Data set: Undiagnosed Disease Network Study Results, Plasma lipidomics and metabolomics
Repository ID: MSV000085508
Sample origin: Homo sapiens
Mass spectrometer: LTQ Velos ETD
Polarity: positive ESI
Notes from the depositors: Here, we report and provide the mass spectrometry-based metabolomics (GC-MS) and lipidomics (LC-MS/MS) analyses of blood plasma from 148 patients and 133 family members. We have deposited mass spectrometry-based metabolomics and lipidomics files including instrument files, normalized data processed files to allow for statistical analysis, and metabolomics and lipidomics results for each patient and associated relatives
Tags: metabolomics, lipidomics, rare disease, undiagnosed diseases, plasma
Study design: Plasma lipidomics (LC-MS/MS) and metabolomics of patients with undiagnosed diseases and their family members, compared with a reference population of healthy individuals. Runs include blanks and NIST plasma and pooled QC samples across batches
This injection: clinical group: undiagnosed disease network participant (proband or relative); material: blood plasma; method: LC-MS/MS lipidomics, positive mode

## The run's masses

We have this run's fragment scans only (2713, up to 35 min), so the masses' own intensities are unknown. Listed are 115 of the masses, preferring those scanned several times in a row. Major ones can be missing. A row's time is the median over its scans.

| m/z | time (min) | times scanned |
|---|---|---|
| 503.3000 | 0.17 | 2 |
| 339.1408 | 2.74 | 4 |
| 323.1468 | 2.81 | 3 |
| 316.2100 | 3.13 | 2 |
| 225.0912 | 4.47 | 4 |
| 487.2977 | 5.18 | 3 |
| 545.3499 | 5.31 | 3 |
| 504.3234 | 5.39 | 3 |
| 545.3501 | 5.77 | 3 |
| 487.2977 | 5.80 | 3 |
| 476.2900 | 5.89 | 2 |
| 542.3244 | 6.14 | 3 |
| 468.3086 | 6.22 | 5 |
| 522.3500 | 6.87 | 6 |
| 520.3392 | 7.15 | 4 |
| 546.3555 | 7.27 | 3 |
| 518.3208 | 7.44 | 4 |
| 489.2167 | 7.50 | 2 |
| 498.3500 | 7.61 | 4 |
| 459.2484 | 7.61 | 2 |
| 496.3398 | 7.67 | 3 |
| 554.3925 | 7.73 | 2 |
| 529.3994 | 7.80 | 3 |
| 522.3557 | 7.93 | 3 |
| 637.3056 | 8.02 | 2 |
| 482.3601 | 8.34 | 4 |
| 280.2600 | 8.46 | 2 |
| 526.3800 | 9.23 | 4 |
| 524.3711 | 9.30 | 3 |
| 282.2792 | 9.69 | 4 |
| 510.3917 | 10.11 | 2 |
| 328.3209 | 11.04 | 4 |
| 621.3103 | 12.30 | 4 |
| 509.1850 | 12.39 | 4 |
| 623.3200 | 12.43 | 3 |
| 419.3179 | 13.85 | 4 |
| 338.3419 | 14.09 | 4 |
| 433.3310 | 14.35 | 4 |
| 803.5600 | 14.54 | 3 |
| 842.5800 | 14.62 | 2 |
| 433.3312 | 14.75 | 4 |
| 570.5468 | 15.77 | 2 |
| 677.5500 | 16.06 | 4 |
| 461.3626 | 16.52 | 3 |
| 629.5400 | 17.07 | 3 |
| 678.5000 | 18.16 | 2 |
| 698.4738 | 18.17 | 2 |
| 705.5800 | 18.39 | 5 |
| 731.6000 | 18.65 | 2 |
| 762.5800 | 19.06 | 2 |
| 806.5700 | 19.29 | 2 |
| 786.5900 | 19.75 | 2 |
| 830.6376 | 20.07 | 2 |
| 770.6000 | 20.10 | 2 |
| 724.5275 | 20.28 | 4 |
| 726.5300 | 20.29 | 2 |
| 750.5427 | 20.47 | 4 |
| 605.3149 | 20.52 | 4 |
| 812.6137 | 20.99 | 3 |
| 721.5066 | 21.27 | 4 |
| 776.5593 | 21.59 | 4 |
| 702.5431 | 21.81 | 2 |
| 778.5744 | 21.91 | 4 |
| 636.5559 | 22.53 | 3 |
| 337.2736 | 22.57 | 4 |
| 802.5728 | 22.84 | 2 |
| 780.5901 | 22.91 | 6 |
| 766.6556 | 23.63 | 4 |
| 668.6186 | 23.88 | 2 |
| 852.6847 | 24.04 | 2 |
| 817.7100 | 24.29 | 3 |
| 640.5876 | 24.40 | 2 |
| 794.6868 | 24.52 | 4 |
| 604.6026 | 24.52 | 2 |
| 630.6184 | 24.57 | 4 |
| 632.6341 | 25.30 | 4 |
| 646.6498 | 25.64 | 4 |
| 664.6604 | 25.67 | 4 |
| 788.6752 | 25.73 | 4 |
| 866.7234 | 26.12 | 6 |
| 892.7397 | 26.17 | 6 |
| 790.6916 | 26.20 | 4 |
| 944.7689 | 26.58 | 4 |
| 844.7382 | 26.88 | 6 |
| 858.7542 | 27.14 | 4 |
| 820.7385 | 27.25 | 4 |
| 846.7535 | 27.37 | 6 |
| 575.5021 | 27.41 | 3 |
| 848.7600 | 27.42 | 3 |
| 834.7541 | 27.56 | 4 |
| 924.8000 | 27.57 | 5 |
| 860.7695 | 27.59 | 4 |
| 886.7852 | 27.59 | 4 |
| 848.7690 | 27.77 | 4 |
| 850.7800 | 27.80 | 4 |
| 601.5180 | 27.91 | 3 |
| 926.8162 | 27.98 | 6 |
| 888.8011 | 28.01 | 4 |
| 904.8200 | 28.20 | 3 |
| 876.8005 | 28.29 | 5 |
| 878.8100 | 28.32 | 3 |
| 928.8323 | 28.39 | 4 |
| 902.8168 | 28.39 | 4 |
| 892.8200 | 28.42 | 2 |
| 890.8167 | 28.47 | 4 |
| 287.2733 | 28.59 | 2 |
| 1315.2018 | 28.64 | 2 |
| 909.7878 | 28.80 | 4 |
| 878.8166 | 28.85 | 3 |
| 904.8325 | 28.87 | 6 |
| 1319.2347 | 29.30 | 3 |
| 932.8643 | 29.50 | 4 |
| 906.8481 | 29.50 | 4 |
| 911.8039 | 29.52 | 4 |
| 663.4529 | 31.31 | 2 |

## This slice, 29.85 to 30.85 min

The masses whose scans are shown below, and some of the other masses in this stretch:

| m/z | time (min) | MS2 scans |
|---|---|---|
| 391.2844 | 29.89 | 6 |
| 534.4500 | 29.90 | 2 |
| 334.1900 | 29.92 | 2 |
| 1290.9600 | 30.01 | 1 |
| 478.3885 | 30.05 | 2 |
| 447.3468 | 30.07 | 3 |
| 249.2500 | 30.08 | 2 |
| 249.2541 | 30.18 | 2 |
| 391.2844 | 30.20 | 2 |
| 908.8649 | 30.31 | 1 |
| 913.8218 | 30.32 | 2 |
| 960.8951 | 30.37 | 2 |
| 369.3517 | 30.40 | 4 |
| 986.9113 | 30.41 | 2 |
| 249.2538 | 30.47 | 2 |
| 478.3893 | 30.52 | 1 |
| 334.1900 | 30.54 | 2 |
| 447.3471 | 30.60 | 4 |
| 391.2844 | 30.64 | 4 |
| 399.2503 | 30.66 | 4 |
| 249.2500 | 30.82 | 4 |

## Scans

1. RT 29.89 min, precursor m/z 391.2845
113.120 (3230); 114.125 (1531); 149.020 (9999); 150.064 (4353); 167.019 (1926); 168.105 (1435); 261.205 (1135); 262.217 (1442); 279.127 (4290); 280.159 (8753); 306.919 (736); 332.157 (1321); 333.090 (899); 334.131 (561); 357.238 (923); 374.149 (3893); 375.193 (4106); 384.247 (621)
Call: Composition C24H39O4+; not identified further. This scan alone may not settle the call. Some main peaks are unassigned, so the spectrum may be mixed.

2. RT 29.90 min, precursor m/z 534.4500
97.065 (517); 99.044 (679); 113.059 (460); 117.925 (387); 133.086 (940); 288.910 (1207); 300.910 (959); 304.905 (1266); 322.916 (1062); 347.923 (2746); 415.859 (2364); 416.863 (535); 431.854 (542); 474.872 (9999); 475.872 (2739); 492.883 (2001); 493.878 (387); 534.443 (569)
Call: Low-mass fragments fit 133.086 C6H13O3+, 99.044 C5H7O2+, 97.065 C6H9O+.

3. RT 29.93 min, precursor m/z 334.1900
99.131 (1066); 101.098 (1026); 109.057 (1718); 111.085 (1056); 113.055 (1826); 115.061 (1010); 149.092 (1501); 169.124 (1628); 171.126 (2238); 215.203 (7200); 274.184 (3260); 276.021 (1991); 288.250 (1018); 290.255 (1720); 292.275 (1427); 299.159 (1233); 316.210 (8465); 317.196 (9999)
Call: Low-mass fragments fit 149.092 C5H13N2O3+.

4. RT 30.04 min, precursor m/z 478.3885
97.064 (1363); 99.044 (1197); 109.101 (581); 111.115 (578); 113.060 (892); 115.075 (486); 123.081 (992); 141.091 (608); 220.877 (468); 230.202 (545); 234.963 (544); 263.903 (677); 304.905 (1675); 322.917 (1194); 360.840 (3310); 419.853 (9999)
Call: Best ion formula, uncertain: C29H52NO4+. This scan alone may not settle the call.

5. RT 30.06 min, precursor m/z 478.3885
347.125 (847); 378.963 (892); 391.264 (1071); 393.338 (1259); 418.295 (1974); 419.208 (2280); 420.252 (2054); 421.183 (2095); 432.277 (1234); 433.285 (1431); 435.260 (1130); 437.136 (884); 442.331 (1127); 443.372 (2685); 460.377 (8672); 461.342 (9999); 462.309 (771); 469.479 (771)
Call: Best ion formula, uncertain: C29H52NO4+.

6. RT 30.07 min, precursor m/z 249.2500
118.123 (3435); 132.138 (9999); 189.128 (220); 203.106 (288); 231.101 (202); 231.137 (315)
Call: Unknown.

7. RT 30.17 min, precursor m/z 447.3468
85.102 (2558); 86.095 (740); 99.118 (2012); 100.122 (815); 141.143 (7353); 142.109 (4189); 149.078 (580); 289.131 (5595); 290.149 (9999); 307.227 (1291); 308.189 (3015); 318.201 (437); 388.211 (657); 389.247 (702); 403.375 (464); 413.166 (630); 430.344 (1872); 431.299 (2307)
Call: Best ion formula, uncertain: C28H47O4+.

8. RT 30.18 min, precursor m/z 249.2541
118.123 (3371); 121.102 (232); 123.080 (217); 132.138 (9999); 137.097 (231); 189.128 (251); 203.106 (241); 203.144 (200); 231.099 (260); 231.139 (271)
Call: Low-mass fragments fit 132.138 C7H18NO+, 118.123 C6H16NO+.

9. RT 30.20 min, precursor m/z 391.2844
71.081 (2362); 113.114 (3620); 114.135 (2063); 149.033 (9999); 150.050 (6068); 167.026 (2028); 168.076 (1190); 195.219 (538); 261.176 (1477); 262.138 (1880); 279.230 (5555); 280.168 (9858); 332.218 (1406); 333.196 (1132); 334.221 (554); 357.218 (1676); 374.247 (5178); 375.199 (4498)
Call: Composition C24H39O4+; not identified further. This scan alone may not settle the call.

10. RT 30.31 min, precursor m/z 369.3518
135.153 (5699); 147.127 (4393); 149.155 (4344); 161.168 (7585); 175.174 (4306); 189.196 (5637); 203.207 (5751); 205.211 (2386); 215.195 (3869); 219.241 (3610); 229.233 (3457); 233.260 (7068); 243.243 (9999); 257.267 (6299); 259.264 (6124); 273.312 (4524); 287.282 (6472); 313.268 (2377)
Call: Composition C27H45+; not identified further. This scan alone may not settle the call. Some main peaks are unassigned, so the spectrum may be mixed.

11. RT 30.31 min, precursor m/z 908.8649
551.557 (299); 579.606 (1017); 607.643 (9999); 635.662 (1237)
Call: Composition C57H114NO6+; not identified further. This scan alone may not settle the call.

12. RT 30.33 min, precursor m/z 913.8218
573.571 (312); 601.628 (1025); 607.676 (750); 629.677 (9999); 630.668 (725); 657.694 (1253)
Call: Composition C57H110NaO6+; not identified further. This scan alone may not settle the call.

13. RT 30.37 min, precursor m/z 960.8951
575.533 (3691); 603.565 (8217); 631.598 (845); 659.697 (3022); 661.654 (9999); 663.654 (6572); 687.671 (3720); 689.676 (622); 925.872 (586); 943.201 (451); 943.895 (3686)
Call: Composition C61H118NO6+; not identified further. This scan alone may not settle the call.

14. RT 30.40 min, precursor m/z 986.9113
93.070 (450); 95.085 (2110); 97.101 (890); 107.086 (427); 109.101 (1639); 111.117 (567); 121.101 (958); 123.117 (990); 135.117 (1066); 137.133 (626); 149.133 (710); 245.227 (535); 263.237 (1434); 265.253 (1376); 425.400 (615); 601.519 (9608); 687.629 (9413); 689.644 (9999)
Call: Lipid: TG 60:3 (C63H116O6, [M+NH4]+).
Peak formulas, by exact mass:
  93.070: C7H9+
  95.085: C7H11+
  97.101: C7H13+
  107.086: C8H11+
  109.101: C8H13+
  111.117: C8H15+
  121.101: C9H13+
  123.117: C9H15+
  135.117: C10H15+
  137.133: C10H17+
  149.133: C11H17+
  245.227: C18H29+
  263.237: C18H31O+
  265.253: C18H33O+
  425.400: C27H53O3+
  601.519: C39H69O4+
  687.629: C45H83O4+
  689.644: C45H85O4+

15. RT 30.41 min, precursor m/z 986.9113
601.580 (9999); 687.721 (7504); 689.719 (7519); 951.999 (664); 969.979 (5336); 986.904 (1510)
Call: Best ion formula, uncertain: C63H120NO6+. Estimated probability 0.82.
Peak formulas, by exact mass:
  601.580: C40H75NO2+•
  689.719: C47H93O2+
  986.904: C63H120NO6+ (precursor)

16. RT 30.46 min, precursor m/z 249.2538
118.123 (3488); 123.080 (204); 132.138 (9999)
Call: Low-mass fragments fit 132.138 C7H18NO+, 118.123 C6H16NO+.

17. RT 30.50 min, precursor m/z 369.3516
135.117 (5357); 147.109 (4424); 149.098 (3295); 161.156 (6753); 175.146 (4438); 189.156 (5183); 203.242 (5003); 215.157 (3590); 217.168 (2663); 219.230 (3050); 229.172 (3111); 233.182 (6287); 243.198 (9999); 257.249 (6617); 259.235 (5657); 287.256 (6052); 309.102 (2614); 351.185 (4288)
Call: Best ion formula, uncertain: C27H45+. This scan alone may not settle the call.

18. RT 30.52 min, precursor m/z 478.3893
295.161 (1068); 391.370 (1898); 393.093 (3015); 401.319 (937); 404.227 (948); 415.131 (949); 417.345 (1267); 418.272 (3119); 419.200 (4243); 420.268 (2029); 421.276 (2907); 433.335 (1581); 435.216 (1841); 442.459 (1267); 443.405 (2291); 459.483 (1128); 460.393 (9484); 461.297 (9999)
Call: Best ion formula, uncertain: C29H52NO4+. This scan alone may not settle the call.

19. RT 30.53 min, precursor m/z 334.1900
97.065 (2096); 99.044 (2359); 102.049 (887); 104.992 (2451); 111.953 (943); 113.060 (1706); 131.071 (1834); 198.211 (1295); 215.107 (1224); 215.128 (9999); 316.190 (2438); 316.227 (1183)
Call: Low-mass fragments fit 131.071 C6H11O3+, 113.060 C6H9O2+, 99.044 C5H7O2+, 97.065 C6H9O+.

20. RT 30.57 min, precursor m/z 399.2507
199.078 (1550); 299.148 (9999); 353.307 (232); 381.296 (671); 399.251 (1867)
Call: Composition C18H40O7P+; not identified further. This scan alone may not settle the call. Some main peaks are unassigned, so the spectrum may be mixed.

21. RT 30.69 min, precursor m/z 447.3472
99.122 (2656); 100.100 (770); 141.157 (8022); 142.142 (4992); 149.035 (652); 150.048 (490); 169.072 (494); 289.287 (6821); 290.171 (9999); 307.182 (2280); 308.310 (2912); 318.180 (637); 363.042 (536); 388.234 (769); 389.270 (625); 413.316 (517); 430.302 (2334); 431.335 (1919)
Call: Best ion formula, uncertain: C28H47O4+. This scan alone may not settle the call. Some main peaks are unassigned, so the spectrum may be mixed.

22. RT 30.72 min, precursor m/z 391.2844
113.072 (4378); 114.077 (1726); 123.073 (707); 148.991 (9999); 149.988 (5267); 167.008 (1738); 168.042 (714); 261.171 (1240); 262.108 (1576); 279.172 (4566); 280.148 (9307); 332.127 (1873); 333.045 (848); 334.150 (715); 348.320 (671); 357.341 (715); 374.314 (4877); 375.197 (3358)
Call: Best ion formula, uncertain: C24H39O4+. This scan alone may not settle the call. Some main peaks are unassigned, so the spectrum may be mixed.

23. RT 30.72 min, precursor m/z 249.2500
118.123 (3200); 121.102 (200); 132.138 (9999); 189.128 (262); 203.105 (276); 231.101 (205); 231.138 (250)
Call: Unknown.

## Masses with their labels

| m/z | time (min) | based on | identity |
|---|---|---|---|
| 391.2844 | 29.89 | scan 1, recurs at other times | probably C24H39O4+ (the spectrum may be mixed) (perhaps background, or a peak's tail) |
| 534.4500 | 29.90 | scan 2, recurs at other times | not assigned (perhaps background, or a peak's tail) |
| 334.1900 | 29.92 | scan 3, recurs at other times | not assigned (perhaps background, or a peak's tail) |
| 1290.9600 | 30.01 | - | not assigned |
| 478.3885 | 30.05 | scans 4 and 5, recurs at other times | tentatively C29H52NO4+ (perhaps background, or a peak's tail) |
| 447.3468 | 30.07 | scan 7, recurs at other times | tentatively C28H47O4+ (perhaps background, or a peak's tail) |
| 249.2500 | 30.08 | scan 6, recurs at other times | not assigned (perhaps background, or a peak's tail) |
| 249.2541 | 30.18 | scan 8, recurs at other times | not assigned (perhaps background, or a peak's tail) |
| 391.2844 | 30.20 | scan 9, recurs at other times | probably C24H39O4+ (perhaps background, or a peak's tail) |
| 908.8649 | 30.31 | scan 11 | probably C57H114NO6+ |
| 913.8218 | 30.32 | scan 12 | probably C57H110NaO6+ |
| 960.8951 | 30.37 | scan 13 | probably C61H118NO6+ |
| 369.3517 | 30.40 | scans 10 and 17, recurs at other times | probably C27H45+ (the spectrum may be mixed) (perhaps background, or a peak's tail) |
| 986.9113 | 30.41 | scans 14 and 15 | TG 60:3, C63H116O6 [M+NH4]+ |
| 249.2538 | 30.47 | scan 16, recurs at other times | not assigned (perhaps background, or a peak's tail) |
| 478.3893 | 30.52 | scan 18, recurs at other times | tentatively C29H52NO4+ (perhaps background, or a peak's tail) |
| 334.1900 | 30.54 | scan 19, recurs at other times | not assigned (perhaps background, or a peak's tail) |
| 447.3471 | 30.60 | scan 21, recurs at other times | tentatively C28H47O4+ (the spectrum may be mixed) (perhaps background, or a peak's tail) |
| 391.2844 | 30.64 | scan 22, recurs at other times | tentatively C24H39O4+ (the spectrum may be mixed) (perhaps background, or a peak's tail) |
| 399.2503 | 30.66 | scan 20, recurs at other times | probably C18H40O7P+ (the spectrum may be mixed) (perhaps background, or a peak's tail) |
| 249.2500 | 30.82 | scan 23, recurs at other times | not assigned (perhaps background, or a peak's tail) |